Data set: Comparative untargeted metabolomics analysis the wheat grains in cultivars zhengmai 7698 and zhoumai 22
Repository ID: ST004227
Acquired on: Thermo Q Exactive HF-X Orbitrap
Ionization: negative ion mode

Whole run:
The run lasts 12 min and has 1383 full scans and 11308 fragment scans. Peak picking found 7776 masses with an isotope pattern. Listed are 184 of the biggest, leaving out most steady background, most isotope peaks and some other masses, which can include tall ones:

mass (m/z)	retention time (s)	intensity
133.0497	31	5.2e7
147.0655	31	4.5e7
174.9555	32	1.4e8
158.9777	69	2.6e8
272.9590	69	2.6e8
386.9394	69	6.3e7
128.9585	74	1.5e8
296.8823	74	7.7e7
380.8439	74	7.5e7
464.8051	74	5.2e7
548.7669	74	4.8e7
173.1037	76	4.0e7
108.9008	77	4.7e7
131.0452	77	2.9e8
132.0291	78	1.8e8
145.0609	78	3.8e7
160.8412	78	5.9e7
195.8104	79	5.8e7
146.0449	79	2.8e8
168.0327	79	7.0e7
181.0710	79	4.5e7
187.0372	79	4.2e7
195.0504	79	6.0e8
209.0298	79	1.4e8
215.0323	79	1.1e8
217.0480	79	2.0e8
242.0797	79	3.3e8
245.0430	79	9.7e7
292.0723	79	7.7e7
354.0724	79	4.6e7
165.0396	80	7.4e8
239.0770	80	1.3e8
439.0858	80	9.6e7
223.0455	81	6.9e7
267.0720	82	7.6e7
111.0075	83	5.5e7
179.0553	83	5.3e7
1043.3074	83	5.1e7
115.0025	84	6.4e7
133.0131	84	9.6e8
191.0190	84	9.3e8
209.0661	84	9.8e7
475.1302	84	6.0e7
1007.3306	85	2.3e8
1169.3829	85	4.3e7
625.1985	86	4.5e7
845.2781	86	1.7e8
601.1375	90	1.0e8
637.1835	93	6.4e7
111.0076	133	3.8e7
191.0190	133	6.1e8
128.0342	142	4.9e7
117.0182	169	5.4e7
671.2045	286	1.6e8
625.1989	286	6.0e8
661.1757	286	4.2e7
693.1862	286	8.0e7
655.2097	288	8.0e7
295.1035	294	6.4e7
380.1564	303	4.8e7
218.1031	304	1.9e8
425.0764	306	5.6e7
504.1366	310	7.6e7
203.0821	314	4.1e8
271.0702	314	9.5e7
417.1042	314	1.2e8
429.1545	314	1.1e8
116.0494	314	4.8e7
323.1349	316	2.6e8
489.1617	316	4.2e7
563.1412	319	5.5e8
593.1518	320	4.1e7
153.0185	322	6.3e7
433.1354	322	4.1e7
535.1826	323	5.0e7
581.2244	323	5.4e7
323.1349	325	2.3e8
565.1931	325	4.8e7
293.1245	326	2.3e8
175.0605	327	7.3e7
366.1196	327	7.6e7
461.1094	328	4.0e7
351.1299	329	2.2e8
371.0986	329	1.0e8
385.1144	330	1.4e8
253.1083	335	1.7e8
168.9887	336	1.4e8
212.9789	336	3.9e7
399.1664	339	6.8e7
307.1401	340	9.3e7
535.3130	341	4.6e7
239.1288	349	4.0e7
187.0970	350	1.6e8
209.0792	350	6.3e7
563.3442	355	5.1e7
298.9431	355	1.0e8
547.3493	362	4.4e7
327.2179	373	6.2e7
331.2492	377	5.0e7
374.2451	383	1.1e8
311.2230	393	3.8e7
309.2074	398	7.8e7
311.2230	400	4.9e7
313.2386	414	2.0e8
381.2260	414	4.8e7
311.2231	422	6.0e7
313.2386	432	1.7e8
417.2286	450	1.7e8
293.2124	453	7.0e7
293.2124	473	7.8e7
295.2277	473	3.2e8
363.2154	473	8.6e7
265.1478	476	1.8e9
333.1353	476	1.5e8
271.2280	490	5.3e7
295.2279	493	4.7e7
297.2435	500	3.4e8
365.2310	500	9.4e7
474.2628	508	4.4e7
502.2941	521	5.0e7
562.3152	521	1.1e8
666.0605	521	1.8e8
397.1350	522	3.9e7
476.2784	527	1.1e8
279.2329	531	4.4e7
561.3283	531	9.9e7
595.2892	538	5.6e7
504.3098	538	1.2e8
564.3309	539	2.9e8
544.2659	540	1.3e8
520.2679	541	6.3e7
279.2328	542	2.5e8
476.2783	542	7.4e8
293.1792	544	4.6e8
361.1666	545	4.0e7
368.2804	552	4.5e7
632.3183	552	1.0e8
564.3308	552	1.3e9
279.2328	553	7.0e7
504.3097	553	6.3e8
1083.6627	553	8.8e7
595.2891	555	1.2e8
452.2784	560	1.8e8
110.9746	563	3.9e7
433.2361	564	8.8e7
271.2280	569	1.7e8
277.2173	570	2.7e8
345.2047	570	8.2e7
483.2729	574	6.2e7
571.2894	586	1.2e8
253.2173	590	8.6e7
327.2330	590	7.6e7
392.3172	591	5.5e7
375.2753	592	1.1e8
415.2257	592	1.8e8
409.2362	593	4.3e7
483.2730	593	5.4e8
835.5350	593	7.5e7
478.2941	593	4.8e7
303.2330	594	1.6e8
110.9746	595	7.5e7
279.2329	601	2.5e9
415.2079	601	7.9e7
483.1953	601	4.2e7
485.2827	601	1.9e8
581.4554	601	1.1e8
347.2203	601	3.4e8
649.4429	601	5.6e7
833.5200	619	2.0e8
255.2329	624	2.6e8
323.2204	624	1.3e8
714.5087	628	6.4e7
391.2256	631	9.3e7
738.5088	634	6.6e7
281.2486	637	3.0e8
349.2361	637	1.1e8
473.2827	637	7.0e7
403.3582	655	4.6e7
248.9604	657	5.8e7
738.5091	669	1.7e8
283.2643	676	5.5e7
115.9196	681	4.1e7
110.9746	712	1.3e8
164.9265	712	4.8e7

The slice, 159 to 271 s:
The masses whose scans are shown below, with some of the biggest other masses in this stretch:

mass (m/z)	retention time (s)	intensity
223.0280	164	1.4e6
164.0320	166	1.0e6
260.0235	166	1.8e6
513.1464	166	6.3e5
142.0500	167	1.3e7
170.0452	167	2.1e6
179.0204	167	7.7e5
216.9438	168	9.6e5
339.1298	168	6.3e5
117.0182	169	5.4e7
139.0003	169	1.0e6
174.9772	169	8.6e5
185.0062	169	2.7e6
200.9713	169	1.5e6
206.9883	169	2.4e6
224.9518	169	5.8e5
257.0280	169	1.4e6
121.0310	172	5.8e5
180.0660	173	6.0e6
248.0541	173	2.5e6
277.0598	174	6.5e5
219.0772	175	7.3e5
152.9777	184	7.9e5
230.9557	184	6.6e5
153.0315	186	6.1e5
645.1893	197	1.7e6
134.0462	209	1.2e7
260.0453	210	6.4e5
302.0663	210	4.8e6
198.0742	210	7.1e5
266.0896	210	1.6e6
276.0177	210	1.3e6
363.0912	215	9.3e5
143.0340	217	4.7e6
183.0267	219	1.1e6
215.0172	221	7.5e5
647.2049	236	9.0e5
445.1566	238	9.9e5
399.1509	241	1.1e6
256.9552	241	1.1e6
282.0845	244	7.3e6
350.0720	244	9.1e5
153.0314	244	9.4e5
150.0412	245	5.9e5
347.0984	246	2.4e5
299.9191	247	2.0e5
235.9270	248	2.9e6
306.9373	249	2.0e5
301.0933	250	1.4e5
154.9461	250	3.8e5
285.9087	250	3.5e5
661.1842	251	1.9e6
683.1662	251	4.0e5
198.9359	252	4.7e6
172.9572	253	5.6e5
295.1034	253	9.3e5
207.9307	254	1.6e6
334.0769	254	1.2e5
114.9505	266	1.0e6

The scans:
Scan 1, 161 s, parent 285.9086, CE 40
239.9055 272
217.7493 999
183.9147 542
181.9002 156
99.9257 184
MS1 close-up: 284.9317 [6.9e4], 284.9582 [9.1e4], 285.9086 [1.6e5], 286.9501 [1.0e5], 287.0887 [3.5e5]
Likely inorganic or metal-containing ion. (p = 0.80)

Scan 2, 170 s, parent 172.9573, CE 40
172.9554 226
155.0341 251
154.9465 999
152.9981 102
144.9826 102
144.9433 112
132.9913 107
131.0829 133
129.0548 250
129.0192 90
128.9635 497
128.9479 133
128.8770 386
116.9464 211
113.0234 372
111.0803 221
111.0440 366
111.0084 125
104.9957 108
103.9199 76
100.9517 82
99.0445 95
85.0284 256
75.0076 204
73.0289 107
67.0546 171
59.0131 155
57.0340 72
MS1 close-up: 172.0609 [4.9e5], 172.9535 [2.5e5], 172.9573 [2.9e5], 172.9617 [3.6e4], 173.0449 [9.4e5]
Mass differences fit H2O to 154.9465. The spectrum may be mixed.

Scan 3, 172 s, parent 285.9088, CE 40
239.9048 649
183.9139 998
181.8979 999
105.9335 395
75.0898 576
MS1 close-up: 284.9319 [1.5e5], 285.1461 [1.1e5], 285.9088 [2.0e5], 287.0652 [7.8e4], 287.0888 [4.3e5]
Likely inorganic or metal-containing ion. (p = 0.65)

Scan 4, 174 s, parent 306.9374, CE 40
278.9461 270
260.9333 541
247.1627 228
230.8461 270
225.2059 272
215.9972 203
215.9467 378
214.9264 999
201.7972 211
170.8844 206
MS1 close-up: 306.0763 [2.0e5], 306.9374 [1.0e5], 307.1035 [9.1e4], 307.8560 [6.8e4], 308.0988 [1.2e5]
Likely inorganic or metal-containing ion. A better scan would help confirm this. (p = 0.78) The spectrum may be mixed.

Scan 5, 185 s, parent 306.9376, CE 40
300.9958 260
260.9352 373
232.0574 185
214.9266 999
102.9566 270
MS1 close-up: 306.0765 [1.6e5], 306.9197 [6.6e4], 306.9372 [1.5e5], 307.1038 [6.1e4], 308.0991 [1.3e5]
Likely inorganic or metal-containing ion. (p = 0.80) The spectrum may be mixed.

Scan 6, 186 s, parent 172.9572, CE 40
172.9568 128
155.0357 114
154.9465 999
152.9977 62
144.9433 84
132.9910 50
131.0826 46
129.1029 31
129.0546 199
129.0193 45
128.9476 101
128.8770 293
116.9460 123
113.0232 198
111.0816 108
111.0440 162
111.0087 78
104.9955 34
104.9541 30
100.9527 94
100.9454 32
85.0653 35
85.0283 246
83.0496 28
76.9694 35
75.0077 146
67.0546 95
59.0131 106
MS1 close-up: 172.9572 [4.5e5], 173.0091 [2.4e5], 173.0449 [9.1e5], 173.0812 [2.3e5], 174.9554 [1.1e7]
Mass differences fit H2O to 154.9465. The spectrum may be mixed.

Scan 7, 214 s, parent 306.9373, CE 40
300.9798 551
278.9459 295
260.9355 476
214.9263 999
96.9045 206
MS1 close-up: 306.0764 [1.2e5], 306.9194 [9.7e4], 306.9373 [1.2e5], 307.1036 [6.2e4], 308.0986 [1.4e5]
Likely inorganic or metal-containing ion. (p = 0.65) The spectrum may be mixed.

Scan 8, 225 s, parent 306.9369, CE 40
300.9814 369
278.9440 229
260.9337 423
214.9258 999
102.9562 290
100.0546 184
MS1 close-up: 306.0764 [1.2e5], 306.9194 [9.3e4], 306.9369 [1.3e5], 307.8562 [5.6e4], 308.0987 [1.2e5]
Likely inorganic or metal-containing ion. (p = 0.80) The spectrum may be mixed.

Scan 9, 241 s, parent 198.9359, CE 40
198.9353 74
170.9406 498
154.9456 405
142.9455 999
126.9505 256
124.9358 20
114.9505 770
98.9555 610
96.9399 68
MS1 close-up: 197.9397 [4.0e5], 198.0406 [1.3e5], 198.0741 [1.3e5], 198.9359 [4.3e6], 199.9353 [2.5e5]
Likely inorganic or metal-containing ion. (p = 0.80)

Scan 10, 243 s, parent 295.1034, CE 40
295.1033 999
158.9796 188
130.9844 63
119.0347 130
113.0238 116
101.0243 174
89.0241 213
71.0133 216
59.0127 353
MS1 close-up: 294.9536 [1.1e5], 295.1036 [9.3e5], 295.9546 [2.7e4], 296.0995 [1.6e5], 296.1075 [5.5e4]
Composition C11H19O9-; not identified further. (p = 1.00).
Peak assignments:
295.1033: C11H19O9- (precursor)
119.0347: C4H7O4- loss of C7H12O5
113.0238: C5H5O3- loss of C6H14O6
101.0243: C4H5O3- loss of C7H14O6
89.0241: C3H5O3-
71.0133: C3H3O2-
59.0127: C2H3O2-

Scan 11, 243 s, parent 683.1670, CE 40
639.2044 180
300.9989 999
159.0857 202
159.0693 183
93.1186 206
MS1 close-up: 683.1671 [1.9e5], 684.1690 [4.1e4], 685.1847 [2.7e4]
Formula C26H27F3N8O11 ([M-H]-), rings plus double bonds: 16. No structure assigned.

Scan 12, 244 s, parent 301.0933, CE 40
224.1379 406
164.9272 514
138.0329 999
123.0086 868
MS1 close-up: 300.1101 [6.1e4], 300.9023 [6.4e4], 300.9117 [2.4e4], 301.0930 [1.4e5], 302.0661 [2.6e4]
Ion formula probably C13H17O8-.

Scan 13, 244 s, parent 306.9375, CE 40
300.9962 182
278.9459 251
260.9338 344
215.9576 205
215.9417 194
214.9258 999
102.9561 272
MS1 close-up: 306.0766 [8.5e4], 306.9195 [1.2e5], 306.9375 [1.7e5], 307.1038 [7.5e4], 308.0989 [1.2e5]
Likely inorganic or metal-containing ion. (p = 0.80) The spectrum may be mixed.

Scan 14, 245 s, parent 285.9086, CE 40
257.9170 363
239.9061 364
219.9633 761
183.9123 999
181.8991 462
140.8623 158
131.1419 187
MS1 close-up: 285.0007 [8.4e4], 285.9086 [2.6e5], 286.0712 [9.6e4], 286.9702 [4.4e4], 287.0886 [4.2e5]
Likely inorganic or metal-containing ion. (p = 0.80)

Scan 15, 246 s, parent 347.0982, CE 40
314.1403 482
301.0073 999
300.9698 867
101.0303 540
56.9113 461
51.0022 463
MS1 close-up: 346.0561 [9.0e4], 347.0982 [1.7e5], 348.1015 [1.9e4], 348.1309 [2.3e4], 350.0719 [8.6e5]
Ion formula probably C14H19O10-. Another ion of the same compound would help confirm this. Some main peaks are unassigned, so the spectrum may be mixed.

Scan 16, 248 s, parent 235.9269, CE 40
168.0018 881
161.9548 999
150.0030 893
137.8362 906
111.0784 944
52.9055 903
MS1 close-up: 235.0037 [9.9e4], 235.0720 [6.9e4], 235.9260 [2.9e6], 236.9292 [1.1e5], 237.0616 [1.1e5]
Likely inorganic or metal-containing ion. A better scan would help confirm this. (p = 0.77)

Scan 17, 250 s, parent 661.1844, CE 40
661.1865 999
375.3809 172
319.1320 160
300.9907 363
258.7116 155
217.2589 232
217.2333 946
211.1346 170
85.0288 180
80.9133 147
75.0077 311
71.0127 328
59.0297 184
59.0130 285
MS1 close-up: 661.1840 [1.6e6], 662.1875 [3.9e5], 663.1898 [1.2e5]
No annotation.

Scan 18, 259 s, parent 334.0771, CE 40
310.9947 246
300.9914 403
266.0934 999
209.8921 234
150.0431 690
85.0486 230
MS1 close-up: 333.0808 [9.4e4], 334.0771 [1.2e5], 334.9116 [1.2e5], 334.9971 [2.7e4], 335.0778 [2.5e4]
Composition C11H13N5NaO6-; not identified further. Another ion of the same compound would help confirm this. Some main peaks are unassigned, so the spectrum may be mixed.

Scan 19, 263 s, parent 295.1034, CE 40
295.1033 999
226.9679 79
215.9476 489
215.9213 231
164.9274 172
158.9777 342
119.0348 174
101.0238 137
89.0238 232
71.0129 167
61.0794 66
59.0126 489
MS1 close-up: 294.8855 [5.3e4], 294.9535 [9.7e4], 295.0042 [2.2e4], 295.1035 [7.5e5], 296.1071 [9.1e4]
Ion formula probably C11H19O9-. A better scan would help confirm this. (p = 0.90).
Peak assignments:
295.1033: C11H19O9- (precursor)
119.0348: C4H7O4- loss of C7H12O5
101.0238: C4H5O3- loss of C7H14O6
89.0238: C3H5O3-
71.0129: C3H3O2-
59.0126: C2H3O2-

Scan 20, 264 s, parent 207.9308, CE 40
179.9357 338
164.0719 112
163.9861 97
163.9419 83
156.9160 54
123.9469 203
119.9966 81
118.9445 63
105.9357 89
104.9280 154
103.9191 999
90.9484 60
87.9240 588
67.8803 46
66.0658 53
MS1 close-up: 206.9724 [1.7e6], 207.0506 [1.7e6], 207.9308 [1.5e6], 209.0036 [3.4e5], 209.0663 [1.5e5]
Likely inorganic or metal-containing ion. (p = 0.80)

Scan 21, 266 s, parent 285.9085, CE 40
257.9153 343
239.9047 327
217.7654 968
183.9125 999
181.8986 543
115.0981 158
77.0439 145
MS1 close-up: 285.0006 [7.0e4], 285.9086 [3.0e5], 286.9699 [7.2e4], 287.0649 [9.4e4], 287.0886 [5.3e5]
Likely inorganic or metal-containing ion. (p = 0.80)

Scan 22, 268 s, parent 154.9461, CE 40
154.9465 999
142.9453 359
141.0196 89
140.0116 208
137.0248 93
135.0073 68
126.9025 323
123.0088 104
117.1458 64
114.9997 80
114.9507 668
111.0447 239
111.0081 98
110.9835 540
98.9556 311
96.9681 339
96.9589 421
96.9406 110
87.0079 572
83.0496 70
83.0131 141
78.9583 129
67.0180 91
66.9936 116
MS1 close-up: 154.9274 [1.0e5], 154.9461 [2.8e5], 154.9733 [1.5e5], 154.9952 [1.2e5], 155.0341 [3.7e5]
Unassigned. The spectrum may be mixed.

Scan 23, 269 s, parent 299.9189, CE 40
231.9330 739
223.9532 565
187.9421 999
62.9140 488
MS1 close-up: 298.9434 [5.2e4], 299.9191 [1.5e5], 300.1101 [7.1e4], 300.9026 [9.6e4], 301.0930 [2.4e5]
Likely inorganic or metal-containing ion. (p = 0.65)

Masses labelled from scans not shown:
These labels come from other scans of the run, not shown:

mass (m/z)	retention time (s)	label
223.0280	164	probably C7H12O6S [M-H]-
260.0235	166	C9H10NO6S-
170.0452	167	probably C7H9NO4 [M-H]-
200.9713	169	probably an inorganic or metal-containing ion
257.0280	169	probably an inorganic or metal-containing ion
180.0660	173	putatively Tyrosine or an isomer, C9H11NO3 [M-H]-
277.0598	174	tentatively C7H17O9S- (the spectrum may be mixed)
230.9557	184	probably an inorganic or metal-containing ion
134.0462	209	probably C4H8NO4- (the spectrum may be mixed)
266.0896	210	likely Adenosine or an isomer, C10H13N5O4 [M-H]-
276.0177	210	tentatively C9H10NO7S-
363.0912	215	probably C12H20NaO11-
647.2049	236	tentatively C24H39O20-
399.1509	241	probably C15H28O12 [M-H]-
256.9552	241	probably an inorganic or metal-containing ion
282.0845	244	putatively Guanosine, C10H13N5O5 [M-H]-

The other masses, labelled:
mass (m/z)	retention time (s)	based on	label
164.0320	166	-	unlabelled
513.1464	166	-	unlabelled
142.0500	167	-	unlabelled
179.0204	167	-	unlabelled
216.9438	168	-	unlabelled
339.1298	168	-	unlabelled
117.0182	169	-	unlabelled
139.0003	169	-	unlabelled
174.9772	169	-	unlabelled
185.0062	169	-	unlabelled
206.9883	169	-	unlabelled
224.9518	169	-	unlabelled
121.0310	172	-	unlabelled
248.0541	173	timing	probably [M-H+HCOONa]- of the molecule that gives 180.0660 (putatively Tyrosine or an isomer)
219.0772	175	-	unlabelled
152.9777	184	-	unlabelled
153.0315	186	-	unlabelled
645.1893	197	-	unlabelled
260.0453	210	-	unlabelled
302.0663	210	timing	probably [M+Cl]- of the molecule that gives 266.0896 (likely Adenosine or an isomer)
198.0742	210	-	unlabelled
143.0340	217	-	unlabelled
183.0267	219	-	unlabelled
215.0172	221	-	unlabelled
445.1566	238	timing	probably [M+HCOO]- of the molecule that gives 399.1509 (C15H28O12)
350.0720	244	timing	probably [M-H+HCOONa]- of the molecule that gives 282.0845 (putatively Guanosine)
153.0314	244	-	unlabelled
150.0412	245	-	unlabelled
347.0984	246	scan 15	tentatively C14H19O10- (the spectrum may be mixed)
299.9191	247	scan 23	probably an inorganic or metal-containing ion
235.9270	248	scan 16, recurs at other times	probably an inorganic or metal-containing ion (perhaps background, or a peak's tail)
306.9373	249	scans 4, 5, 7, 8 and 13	probably an inorganic or metal-containing ion
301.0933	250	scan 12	tentatively C13H17O8-
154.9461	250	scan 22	unlabelled
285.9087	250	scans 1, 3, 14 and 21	probably an inorganic or metal-containing ion
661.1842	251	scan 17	unlabelled
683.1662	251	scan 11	probably C26H27F3N8O11 [M-H]-
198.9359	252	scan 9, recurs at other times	probably an inorganic or metal-containing ion (perhaps background, or a peak's tail)
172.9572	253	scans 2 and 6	unlabelled
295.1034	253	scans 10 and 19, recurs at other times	C11H19O9- (perhaps background, or a peak's tail)
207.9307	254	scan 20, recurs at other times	probably an inorganic or metal-containing ion (perhaps background, or a peak's tail)
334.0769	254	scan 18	probably C11H13N5NaO6- (the spectrum may be mixed)
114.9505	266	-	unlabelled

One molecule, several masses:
- At 173 s, 2 masses probably come from one molecule, putatively Tyrosine or an isomer (C9H11NO3): 180.0660 [M-H]- and 248.0541 [M-H+HCOONa]-.
- At 210 s, 2 masses probably come from one molecule, likely Adenosine or an isomer (C10H13N5O4): 266.0896 [M-H]- and 302.0663 [M+Cl]-.
- At 241 s, 2 masses probably come from one molecule, C15H28O12: 399.1509 [M-H]- and 445.1566 [M+HCOO]-.
- At 244 s, 2 masses probably come from one molecule, putatively Guanosine (C10H13N5O5): 282.0845 [M-H]- and 350.0720 [M-H+HCOONa]-.